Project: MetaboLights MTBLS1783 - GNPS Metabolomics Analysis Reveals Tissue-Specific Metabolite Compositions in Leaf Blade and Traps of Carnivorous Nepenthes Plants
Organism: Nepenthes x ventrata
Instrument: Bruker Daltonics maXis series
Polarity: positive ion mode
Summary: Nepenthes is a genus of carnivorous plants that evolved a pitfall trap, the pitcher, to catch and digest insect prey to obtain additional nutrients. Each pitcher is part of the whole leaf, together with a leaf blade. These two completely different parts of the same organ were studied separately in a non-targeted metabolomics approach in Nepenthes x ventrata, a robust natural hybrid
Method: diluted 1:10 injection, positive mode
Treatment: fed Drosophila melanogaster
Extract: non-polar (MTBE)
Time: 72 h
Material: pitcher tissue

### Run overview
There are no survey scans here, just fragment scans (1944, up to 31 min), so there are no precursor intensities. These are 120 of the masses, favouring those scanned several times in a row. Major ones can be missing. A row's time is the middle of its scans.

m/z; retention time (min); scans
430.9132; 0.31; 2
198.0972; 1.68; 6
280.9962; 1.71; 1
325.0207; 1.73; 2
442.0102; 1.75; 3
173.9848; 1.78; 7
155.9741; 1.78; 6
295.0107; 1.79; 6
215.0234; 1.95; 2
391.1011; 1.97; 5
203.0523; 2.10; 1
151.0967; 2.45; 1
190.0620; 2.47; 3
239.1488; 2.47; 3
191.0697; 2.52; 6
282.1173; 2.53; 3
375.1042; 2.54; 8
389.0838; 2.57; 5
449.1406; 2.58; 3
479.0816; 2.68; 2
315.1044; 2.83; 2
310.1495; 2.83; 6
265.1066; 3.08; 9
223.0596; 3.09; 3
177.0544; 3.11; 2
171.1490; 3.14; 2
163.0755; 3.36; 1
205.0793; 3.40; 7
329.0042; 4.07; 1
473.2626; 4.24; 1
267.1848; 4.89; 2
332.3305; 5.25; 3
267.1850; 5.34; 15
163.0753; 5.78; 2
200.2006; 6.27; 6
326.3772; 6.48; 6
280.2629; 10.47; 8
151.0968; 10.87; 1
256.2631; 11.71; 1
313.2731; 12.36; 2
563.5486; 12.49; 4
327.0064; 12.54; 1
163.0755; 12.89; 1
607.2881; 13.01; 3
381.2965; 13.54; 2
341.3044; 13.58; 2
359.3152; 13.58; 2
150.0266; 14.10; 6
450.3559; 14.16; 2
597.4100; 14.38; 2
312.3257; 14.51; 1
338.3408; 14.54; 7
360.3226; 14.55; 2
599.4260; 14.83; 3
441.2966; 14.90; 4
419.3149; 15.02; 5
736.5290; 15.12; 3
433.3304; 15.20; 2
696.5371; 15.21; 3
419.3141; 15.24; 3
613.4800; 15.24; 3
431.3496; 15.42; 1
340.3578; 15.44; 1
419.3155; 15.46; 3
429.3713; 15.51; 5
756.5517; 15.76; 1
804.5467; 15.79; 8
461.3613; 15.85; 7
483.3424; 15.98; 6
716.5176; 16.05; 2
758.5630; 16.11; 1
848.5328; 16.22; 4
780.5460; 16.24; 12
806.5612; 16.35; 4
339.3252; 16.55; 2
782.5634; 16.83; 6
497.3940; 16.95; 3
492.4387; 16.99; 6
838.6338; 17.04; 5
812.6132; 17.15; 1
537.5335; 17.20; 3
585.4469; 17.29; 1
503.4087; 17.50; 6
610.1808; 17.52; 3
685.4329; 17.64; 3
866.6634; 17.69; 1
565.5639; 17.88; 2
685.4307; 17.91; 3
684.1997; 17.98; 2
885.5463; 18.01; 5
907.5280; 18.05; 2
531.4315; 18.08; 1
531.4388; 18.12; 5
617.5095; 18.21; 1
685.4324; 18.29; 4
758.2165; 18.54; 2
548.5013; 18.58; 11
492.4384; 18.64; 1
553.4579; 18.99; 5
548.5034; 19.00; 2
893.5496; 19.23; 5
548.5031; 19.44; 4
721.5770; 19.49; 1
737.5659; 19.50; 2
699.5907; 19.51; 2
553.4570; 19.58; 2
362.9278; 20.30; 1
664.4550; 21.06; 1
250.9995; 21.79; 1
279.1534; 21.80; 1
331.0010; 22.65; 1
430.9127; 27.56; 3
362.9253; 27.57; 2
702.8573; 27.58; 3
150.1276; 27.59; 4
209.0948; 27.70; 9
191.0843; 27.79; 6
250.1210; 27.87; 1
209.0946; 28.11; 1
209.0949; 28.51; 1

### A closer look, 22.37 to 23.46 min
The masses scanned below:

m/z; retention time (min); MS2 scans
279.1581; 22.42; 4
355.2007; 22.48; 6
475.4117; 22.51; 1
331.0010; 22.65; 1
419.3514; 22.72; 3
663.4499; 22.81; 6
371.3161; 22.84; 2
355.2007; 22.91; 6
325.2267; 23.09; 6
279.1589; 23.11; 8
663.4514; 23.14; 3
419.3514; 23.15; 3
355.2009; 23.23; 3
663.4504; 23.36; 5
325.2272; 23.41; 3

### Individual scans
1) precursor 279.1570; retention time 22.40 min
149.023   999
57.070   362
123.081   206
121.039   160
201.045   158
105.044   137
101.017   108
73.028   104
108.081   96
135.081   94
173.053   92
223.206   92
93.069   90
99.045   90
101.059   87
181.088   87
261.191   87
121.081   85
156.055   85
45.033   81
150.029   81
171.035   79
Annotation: [M+H]+ of C16H22O4; a weak lead is Dibutyl phthalate, CCCCOC(=O)c1ccccc1C(=O)OCCCC or something close to it. Class: Benzene and substituted derivatives.
Possible structures for C16H22O4 [M+H]+ (probability):
  Dibutyl phthalate, CCCCOC(=O)c1ccccc1C(=O)OCCCC: 0.26
  Butyl isobutyl phthalate, CCCCOC(=O)c1ccccc1C(=O)OCC(C)C: 0.18
  Diisobutyl phthalate, CC(C)COC(=O)c1ccccc1C(=O)OCC(C)C: 0.10
  other: 0.46
Assigned peaks:
  45.033 C2H5O+
  57.070 C4H9+
  73.028 C3H5O2+
  93.069 C7H9+ (C9H14O4 lost)
  99.045 C5H7O2+ (C11H16O2 lost)
  101.059 C5H9O2+ (C11H14O2 lost)
  123.081 C8H11O+ (C8H12O3 lost)
  135.081 C9H11O+ (C7H12O3 lost)
  149.023 C8H5O3+ (C8H18O lost)

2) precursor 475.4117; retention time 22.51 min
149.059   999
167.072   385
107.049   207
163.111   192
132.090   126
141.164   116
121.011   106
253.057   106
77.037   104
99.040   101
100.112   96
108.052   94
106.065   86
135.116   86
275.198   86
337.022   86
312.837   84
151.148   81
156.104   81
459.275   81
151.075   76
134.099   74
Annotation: Ion C31H55O3+, likely [M+H]+ of C31H54O3; structure open. Class: Fatty Acyls.
Possible structures for C31H54O3 [M+H]+ (probability):
  tetradecyl 3-(3,5-ditert-butyl-4-hydroxyphenyl)propanoate, CCCCCCCCCCCCCCOC(=O)CCc1cc(C(C)(C)C)c(O)c(C(C)(C)C)c1: 0.31
  octadecyl 3-(3-tert-butyl-4-hydroxyphenyl)propanoate, CCCCCCCCCCCCCCCCCCOC(=O)CCc1ccc(O)c(C(C)(C)C)c1: 0.24
  CC(C)CCCCCCCCCCCOC(=O)CCc1cc(C(C)(C)C)c(O)c(C(C)(C)C)c1: 0.08
  octadecyl 3-(2-tert-butyl-4-hydroxyphenyl)propanoate, CCCCCCCCCCCCCCCCCCOC(=O)CCc1ccc(O)cc1C(C)(C)C: 0.03
  other: 0.34
Assigned peaks:
  77.037 C6H5+
  107.049 C7H7O+
  135.116 C10H15+
  141.164 C10H21+
  149.059 C9H9O2+
  151.075 C9H11O2+
  151.148 C11H19+
  163.111 C11H15O+

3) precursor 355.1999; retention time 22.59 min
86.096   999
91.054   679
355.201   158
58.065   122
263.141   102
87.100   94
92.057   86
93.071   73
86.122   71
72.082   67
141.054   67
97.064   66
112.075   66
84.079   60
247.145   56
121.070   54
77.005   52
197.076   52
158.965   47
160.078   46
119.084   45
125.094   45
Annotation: Tentative composition C21H27N2O3+. This scan alone may not settle the call.
Assigned peaks:
  58.065 C3H8N+
  86.096 C5H12N+
  91.054 C7H7+
  97.064 C6H9O+
  112.075 C6H10NO+
  119.084 C9H11+
  141.054 C7H9O3+
  247.145 C14H19N2O2+ (C7H8O lost)
  263.141 C19H19O+ (C2H8N2O2 lost)
  355.201 C21H27N2O3+ precursor

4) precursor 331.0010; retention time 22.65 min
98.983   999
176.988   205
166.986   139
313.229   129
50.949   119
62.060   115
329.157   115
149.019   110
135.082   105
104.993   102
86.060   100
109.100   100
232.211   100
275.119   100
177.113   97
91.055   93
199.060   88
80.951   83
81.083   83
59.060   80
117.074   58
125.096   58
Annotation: Low-mass fragments fit 91.055 C7H7+, 86.060 C4H8NO+, 62.060 C2H8NO+, 59.060 C2H7N2+. No confident formula. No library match.

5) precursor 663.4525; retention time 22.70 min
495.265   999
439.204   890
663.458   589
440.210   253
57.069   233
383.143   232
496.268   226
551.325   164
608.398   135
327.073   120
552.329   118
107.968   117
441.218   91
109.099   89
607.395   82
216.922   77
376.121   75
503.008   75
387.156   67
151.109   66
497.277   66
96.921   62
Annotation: Low-mass fragments fit 57.069 C4H9+. No confident formula. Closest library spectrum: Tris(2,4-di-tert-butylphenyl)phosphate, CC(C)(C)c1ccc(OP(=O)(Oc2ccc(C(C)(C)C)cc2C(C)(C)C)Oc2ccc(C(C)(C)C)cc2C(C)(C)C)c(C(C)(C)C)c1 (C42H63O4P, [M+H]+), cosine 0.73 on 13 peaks; too weak to name it.

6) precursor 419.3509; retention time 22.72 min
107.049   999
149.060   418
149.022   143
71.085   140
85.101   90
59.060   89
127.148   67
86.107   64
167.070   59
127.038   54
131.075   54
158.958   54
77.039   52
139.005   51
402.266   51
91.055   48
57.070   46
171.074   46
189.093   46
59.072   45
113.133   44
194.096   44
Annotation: Ion C27H47O3+, likely [M+H]+ of C27H46O3; structure open. Class: Fatty Acyls.
Possible structures for C27H46O3 [M+H]+ (probability):
  octadecyl 3-(4-hydroxyphenyl)propanoate, CCCCCCCCCCCCCCCCCCOC(=O)CCc1ccc(O)cc1: 0.29
  other: 0.71
Assigned peaks:
  57.070 C4H9+
  71.085 C5H11+
  77.039 C6H5+
  85.101 C6H13+
  107.049 C7H7O+
  113.133 C8H17+
  127.038 C6H7O3+
  127.148 C9H19+
  149.060 C9H9O2+
  167.070 C9H11O3+

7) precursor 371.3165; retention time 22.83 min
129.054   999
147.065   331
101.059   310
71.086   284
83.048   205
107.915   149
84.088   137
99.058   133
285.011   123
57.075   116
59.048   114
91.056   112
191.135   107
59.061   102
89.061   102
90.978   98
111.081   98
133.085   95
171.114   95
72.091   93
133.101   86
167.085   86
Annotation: Tentative composition C22H43O4+.
Assigned peaks:
  59.048 C3H7O+
  71.086 C5H11+
  83.048 C5H7O+
  101.059 C5H9O2+
  111.081 C7H11O+
  129.054 C6H9O3+
  133.101 C10H13+
  147.065 C6H11O4+

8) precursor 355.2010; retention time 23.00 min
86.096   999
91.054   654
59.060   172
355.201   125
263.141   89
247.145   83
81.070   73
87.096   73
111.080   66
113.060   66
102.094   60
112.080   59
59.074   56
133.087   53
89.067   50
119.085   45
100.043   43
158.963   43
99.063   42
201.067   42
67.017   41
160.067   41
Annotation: Tentative composition C21H27N2O3+. This scan alone may not settle the call.
Assigned peaks:
  59.060 C2H7N2+
  67.017 C4H3O+
  81.070 C6H9+
  86.096 C5H12N+
  91.054 C7H7+
  111.080 C7H11O+
  113.060 C6H9O2+
  119.085 C9H11+
  263.141 C19H19O+ (C2H8N2O2 lost)
  355.201 C21H27N2O3+ precursor

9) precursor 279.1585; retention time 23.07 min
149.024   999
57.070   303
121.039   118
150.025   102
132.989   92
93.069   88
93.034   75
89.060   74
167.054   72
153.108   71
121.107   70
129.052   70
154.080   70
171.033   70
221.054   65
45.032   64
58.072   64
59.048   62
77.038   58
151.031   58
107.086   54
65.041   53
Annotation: Ion C16H23O4+, likely [M+H]+ of C16H22O4; structure open. Class: Benzene and substituted derivatives.
Possible structures for C16H22O4 [M+H]+ (probability):
  Dibutyl phthalate, CCCCOC(=O)c1ccccc1C(=O)OCCCC: 0.10
  Diisobutyl phthalate, CC(C)COC(=O)c1ccccc1C(=O)OCC(C)C: 0.04
  other: 0.86
Assigned peaks:
  45.032 C2H5O+
  57.070 C4H9+
  59.048 C3H7O+
  77.038 C6H5+
  93.034 C6H5O+ (C10H18O3 lost)
  93.069 C7H9+ (C9H14O4 lost)
  107.086 C8H11+ (C8H12O4 lost)
  149.024 C8H5O3+ (C8H18O lost)

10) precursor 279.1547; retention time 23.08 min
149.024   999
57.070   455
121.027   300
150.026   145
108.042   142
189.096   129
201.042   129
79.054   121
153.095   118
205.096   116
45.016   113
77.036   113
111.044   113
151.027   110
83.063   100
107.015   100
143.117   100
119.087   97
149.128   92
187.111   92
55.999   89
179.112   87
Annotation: Tentative composition C14H24NaO4+. This scan alone may not settle the call.

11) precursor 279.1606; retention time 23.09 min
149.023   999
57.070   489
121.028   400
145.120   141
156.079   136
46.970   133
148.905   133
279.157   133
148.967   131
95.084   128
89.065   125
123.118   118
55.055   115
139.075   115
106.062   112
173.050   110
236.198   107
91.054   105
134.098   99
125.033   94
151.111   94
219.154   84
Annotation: Low-mass fragments fit 91.054 C7H7+, 57.070 C4H9+, 55.055 C4H7+. Tentative formulas, best first: C13H27O4S+, score 0.12. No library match.

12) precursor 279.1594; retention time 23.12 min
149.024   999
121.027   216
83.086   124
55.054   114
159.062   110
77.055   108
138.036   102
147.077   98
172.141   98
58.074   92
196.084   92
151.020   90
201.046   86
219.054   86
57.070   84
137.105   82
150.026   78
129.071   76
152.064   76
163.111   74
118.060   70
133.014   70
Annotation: Ion C16H23O4+, likely [M+H]+ of C16H22O4; structure open. Class: Benzene and substituted derivatives.
Possible structures for C16H22O4 [M+H]+ (probability):
  Dibutyl phthalate, CCCCOC(=O)c1ccccc1C(=O)OCCCC: 0.17
  Diisobutyl phthalate, CC(C)COC(=O)c1ccccc1C(=O)OCC(C)C: 0.11
  2-Methyl butyl propyl phthalate, CCCOC(=O)c1ccccc1C(=O)OCC(C)CC: 0.04
  other: 0.68
Assigned peaks:
  55.054 C4H7+
  57.070 C4H9+
  83.086 C6H11+ (C10H12O4 lost)
  121.027 C7H5O2+ (C9H18O2 lost)
  149.024 C8H5O3+ (C8H18O lost)
  163.111 C11H15O+ (C5H8O3 lost)

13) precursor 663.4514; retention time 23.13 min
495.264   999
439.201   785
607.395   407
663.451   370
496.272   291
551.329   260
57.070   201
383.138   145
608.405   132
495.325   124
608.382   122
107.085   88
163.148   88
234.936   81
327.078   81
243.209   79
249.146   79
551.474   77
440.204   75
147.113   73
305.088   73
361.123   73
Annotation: [M+H]+ of C42H63O4P; probably Tris(2,4-di-tert-butylphenyl)phosphate, CC(C)(C)c1ccc(OP(=O)(Oc2ccc(C(C)(C)C)cc2C(C)(C)C)Oc2ccc(C(C)(C)C)cc2C(C)(C)C)c(C(C)(C)C)c1 or a near isomer.
Possible structures for C42H63O4P [M+H]+ (probability):
  Tris(2,4-di-tert-butylphenyl)phosphate, CC(C)(C)c1ccc(OP(=O)(Oc2ccc(C(C)(C)C)cc2C(C)(C)C)Oc2ccc(C(C)(C)C)cc2C(C)(C)C)c(C(C)(C)C)c1: 0.48
  tris(2,5-ditert-butylphenyl) phosphate, CC(C)(C)c1ccc(C(C)(C)C)c(OP(=O)(Oc2cc(C(C)(C)C)ccc2C(C)(C)C)Oc2cc(C(C)(C)C)ccc2C(C)(C)C)c1: 0.06
  tris(3,5-ditert-butylphenyl) phosphate, CC(C)(C)c1cc(OP(=O)(Oc2cc(C(C)(C)C)cc(C(C)(C)C)c2)Oc2cc(C(C)(C)C)cc(C(C)(C)C)c2)cc(C(C)(C)C)c1: 0.05
  tris(3,4-ditert-butylphenyl) phosphate, CC(C)(C)c1ccc(OP(=O)(Oc2ccc(C(C)(C)C)c(C(C)(C)C)c2)Oc2ccc(C(C)(C)C)c(C(C)(C)C)c2)cc1C(C)(C)C: 0.05
  other: 0.36
Assigned peaks:
  57.070 C4H9+
  107.085 C8H11+
  163.148 C12H19+
  243.209 C18H27+
  383.138 C22H24O4P+
  439.201 C26H32O4P+
  495.264 C30H40O4P+ (C12H24 lost)
  496.272 C30H41O4P+•
  551.329 C34H48O4P+ (C8H16 lost)
  663.451 C42H64O4P+ precursor

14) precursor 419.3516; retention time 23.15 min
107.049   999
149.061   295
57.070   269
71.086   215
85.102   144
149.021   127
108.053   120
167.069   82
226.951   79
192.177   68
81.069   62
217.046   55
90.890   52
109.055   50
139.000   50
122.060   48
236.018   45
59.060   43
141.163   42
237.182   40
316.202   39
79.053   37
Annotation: Ion C27H47O3+, likely [M+H]+ of C27H46O3; structure open. This scan alone may not settle the call.
Possible structures for C27H46O3 [M+H]+ (probability):
  octadecyl 3-(4-hydroxyphenyl)propanoate, CCCCCCCCCCCCCCCCCCOC(=O)CCc1ccc(O)cc1: 0.30
  3-(4-octadecoxyphenyl)propanoic acid, CCCCCCCCCCCCCCCCCCOc1ccc(CCC(=O)O)cc1: 0.03
  other: 0.67
Assigned peaks:
  57.070 C4H9+
  71.086 C5H11+
  81.069 C6H9+
  85.102 C6H13+
  107.049 C7H7O+
  141.163 C10H21+
  167.069 C9H11O3+

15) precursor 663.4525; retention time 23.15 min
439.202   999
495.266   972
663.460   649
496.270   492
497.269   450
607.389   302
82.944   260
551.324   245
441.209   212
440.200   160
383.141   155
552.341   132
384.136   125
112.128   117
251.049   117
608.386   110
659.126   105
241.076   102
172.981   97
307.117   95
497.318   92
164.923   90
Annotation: Losses from the precursor: C4H8 to 607.389. No confident formula. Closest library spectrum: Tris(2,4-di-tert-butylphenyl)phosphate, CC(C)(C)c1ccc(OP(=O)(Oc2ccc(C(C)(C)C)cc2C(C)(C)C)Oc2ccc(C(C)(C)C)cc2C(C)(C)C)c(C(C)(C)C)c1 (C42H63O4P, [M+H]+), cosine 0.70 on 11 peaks; too weak to name it.

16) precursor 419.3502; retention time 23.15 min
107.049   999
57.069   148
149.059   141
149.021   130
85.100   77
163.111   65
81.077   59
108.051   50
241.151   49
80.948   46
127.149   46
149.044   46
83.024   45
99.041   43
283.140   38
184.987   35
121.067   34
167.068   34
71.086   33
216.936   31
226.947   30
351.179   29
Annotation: Ion C27H47O3+, likely [M+H]+ of C27H46O3; structure open. This scan alone may not settle the call.
Possible structures for C27H46O3 [M+H]+ (probability):
  octadecyl 3-(4-hydroxyphenyl)propanoate, CCCCCCCCCCCCCCCCCCOC(=O)CCc1ccc(O)cc1: 0.30
  3-(4-octadecoxyphenyl)propanoic acid, CCCCCCCCCCCCCCCCCCOc1ccc(CCC(=O)O)cc1: 0.03
  other: 0.67
Assigned peaks:
  57.069 C4H9+
  85.100 C6H13+
  107.049 C7H7O+
  127.149 C9H19+
  149.059 C9H9O2+
  163.111 C11H15O+

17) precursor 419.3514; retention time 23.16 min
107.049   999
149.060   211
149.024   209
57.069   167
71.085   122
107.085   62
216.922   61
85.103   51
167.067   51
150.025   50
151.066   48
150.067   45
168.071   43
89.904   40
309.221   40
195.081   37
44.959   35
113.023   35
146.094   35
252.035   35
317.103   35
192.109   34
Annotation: Ion C27H47O3+, likely [M+H]+ of C27H46O3; structure open. Class: Fatty Acyls.
Possible structures for C27H46O3 [M+H]+ (probability):
  octadecyl 3-(4-hydroxyphenyl)propanoate, CCCCCCCCCCCCCCCCCCOC(=O)CCc1ccc(O)cc1: 0.29
  other: 0.71
Assigned peaks:
  57.069 C4H9+
  71.085 C5H11+
  107.049 C7H7O+
  107.085 C8H11+
  149.060 C9H9O2+

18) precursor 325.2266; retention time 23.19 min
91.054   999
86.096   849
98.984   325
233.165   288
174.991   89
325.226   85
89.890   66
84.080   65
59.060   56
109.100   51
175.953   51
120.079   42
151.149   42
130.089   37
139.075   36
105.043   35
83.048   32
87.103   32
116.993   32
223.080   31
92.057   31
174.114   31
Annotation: Likely Denatonium, CC[N+](CC)(CC(=O)Nc1c(C)cccc1C)Cc1ccccc1 (C21H29N2O, [M]+). Class: Carboxylic acids and derivatives.
Possible structures for C21H29N2O [M]+ (probability):
  Denatonium, CC[N+](CC)(CC(=O)Nc1c(C)cccc1C)Cc1ccccc1: 0.88
  other: 0.12
Assigned peaks:
  59.060 C2H7N2+
  84.080 C5H10N+
  86.096 C5H12N+
  91.054 C7H7+ benzyl/tropylium
  109.100 C8H13+
  233.165 C14H21N2O+ (C7H8 lost)
  325.226 C21H29N2O+ precursor

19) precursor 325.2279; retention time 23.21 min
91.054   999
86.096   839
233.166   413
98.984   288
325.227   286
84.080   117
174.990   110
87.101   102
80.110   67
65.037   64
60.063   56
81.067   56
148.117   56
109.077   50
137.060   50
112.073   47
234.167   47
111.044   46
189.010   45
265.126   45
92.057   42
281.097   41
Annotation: Likely Denatonium, CC[N+](CC)(CC(=O)Nc1c(C)cccc1C)Cc1ccccc1 (C21H29N2O, [M]+). Class: Carboxylic acids and derivatives.
Possible structures for C21H29N2O [M]+ (probability):
  Denatonium, CC[N+](CC)(CC(=O)Nc1c(C)cccc1C)Cc1ccccc1: 0.87
  other: 0.13
Assigned peaks:
  65.037 C5H5+
  84.080 C5H10N+
  86.096 C5H12N+
  91.054 C7H7+ benzyl/tropylium
  109.077 C6H9N2+
  233.166 C14H21N2O+ (C7H8 lost)
  325.227 C21H29N2O+ precursor

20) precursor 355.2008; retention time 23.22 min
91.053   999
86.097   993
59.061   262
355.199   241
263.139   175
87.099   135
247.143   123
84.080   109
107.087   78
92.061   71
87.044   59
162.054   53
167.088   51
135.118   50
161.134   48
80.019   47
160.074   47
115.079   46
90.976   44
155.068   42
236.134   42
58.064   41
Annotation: Tentative composition C21H27N2O3+. This scan alone may not settle the call.
Assigned peaks:
  58.064 C3H8N+
  59.061 C2H7N2+
  84.080 C5H10N+
  86.097 C5H12N+
  87.044 C4H7O2+
  91.053 C7H7+
  162.054 C9H8NO2+ (C12H19NO lost)
  247.143 C14H19N2O2+ (C7H8O lost)
  263.139 C14H19N2O3+ (C7H8 lost)
  355.199 C21H27N2O3+ precursor

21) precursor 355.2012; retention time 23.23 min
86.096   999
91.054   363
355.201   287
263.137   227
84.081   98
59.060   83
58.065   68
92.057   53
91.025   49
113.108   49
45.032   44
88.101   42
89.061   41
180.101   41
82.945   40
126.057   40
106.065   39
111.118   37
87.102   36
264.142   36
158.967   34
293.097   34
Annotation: Tentative composition C21H27N2O3+. This scan alone may not settle the call.
Assigned peaks:
  58.065 C3H8N+
  59.060 C2H7N2+
  84.081 C5H10N+
  86.096 C5H12N+
  91.054 C7H7+
  113.108 C6H13N2+
  180.101 C10H14NO2+ (C11H13NO lost)
  263.137 C14H19N2O3+ (C7H8 lost)
  355.201 C21H27N2O3+ precursor

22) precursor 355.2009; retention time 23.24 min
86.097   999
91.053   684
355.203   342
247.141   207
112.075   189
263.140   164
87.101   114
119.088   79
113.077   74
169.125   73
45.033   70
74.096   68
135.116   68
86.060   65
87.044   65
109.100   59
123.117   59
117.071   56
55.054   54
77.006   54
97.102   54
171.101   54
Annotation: Tentative composition C21H27N2O3+. This scan alone may not settle the call.
Assigned peaks:
  45.033 C2H5O+
  55.054 C4H7+
  74.096 C4H12N+
  86.060 C4H8NO+
  86.097 C5H12N+
  87.044 C4H7O2+
  91.053 C7H7+
  97.102 C7H13+
  109.100 C8H13+
  112.075 C6H10NO+
  117.071 C9H9+
  123.117 C9H15+
  135.116 C10H15+
  171.101 C9H15O3+ (C12H12N2 lost)
  263.140 C14H19N2O3+ (C7H8 lost)
  355.203 C21H27N2O3+ precursor

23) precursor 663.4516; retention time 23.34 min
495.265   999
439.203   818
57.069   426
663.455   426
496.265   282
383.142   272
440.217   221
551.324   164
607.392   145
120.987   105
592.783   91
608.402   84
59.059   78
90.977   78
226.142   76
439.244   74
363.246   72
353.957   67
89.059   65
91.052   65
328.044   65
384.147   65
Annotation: Ion C42H64O4P+, likely [M+H]+ of C42H63O4P; structure open. Class: Organic phosphoric acids and derivatives.
Possible structures for C42H63O4P [M+H]+ (probability):
  Tris(2,4-di-tert-butylphenyl)phosphate, CC(C)(C)c1ccc(OP(=O)(Oc2ccc(C(C)(C)C)cc2C(C)(C)C)Oc2ccc(C(C)(C)C)cc2C(C)(C)C)c(C(C)(C)C)c1: 0.15
  tris(2,3-ditert-butylphenyl) phosphate, CC(C)(C)c1cccc(OP(=O)(Oc2cccc(C(C)(C)C)c2C(C)(C)C)Oc2cccc(C(C)(C)C)c2C(C)(C)C)c1C(C)(C)C: 0.10
  tris(2,6-ditert-butylphenyl) phosphate, CC(C)(C)c1cccc(C(C)(C)C)c1OP(=O)(Oc1c(C(C)(C)C)cccc1C(C)(C)C)Oc1c(C(C)(C)C)cccc1C(C)(C)C: 0.08
  CC(C)(C)c1cc(OP(=O)(Oc2ccc(C(C)(C)C)cc2C(C)(C)C)Oc2ccc(C(C)(C)C)cc2C(C)(C)C)cc(C(C)(C)C)c1: 0.03
  other: 0.64
Assigned peaks:
  57.069 C4H9+
  383.142 C22H24O4P+
  439.203 C26H32O4P+
  495.265 C30H40O4P+ (C12H24 lost)
  551.324 C34H48O4P+ (C8H16 lost)
  607.392 C38H56O4P+ (C4H8 lost)
  663.455 C42H64O4P+ precursor

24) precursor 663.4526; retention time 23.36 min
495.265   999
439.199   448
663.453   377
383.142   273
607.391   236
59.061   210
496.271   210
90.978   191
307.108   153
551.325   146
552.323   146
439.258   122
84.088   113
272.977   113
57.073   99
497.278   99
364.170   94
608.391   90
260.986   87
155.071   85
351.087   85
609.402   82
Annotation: Ion C42H64O4P+, likely [M+H]+ of C42H63O4P; structure open. Class: Organic phosphoric acids and derivatives.
Possible structures for C42H63O4P [M+H]+ (probability):
  Tris(2,4-di-tert-butylphenyl)phosphate, CC(C)(C)c1ccc(OP(=O)(Oc2ccc(C(C)(C)C)cc2C(C)(C)C)Oc2ccc(C(C)(C)C)cc2C(C)(C)C)c(C(C)(C)C)c1: 0.33
  tris(2,6-ditert-butylphenyl) phosphate, CC(C)(C)c1cccc(C(C)(C)C)c1OP(=O)(Oc1c(C(C)(C)C)cccc1C(C)(C)C)Oc1c(C(C)(C)C)cccc1C(C)(C)C: 0.11
  tris(2,5-ditert-butylphenyl) phosphate, CC(C)(C)c1ccc(C(C)(C)C)c(OP(=O)(Oc2cc(C(C)(C)C)ccc2C(C)(C)C)Oc2cc(C(C)(C)C)ccc2C(C)(C)C)c1: 0.05
  tris(2,3-ditert-butylphenyl) phosphate, CC(C)(C)c1cccc(OP(=O)(Oc2cccc(C(C)(C)C)c2C(C)(C)C)Oc2cccc(C(C)(C)C)c2C(C)(C)C)c1C(C)(C)C: 0.05
  other: 0.46
Assigned peaks:
  307.108 C16H20O4P+
  383.142 C22H24O4P+
  439.199 C26H32O4P+
  495.265 C30H40O4P+ (C12H24 lost)
  496.271 C30H41O4P+•
  497.278 C30H42O4P+ (C12H22 lost)
  551.325 C34H48O4P+ (C8H16 lost)
  607.391 C38H56O4P+ (C4H8 lost)
  609.402 C38H58O4P+ (C4H6 lost)
  663.453 C42H64O4P+ precursor

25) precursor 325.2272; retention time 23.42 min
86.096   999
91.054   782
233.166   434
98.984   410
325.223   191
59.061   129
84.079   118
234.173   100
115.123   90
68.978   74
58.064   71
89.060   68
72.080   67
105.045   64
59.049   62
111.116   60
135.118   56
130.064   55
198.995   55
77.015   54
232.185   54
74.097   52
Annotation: Likely Denatonium, CC[N+](CC)(CC(=O)Nc1c(C)cccc1C)Cc1ccccc1 (C21H29N2O, [M]+). Class: Carboxylic acids and derivatives.
Possible structures for C21H29N2O [M]+ (probability):
  Denatonium, CC[N+](CC)(CC(=O)Nc1c(C)cccc1C)Cc1ccccc1: 0.85
  other: 0.15
Assigned peaks:
  58.064 C3H8N+
  59.049 C3H7O+
  59.061 C2H7N2+
  72.080 C4H10N+
  74.097 C4H12N+
  86.096 C5H12N+
  91.054 C7H7+ benzyl/tropylium
  105.045 C6H5N2+
  111.116 C8H15+
  115.123 C6H15N2+
  130.064 C9H8N+ (C12H21NO lost)
  135.118 C10H15+ (C11H14N2O lost)
  233.166 C14H21N2O+ (C7H8 lost)
  234.173 C14H22N2O+•
  325.223 C21H29N2O+ precursor

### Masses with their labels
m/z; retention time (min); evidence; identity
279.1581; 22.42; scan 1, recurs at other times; tentatively Dibutyl phthalate or an isomer, C16H22O4 [M+H]+, usually a lab contaminant (perhaps background, or a peak's tail)
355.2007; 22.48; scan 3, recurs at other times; tentatively C21H27N2O3+ (perhaps background, or a peak's tail)
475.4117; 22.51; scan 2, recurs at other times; probably C31H54O3 [M+H]+ (perhaps background, or a peak's tail)
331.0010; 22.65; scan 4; no label
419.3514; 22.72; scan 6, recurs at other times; probably C27H46O3 [M+H]+ (perhaps background, or a peak's tail)
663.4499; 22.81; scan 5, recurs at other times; no label (perhaps background, or a peak's tail)
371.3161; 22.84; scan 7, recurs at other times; tentatively C22H43O4+ (perhaps background, or a peak's tail)
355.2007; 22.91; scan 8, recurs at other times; tentatively C21H27N2O3+ (perhaps background, or a peak's tail)
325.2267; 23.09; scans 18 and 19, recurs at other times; likely Denatonium, C21H29N2O [M]+, usually a lab contaminant (perhaps background, or a peak's tail)
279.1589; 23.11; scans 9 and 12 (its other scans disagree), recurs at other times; probably C16H22O4 [M+H]+ (perhaps background, or a peak's tail)
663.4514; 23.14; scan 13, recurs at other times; likely Tris(2,4-di-tert-butylphenyl)phosphate or an isomer, C42H63O4P [M+H]+, usually a lab contaminant (perhaps background, or a peak's tail)
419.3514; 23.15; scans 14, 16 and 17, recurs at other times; probably C27H46O3 [M+H]+ (perhaps background, or a peak's tail)
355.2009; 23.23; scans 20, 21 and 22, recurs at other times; tentatively C21H27N2O3+ (perhaps background, or a peak's tail)
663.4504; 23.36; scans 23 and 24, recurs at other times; probably C42H63O4P [M+H]+ (perhaps background, or a peak's tail)
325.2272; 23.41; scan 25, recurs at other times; likely Denatonium, C21H29N2O [M]+, usually a lab contaminant (perhaps background, or a peak's tail)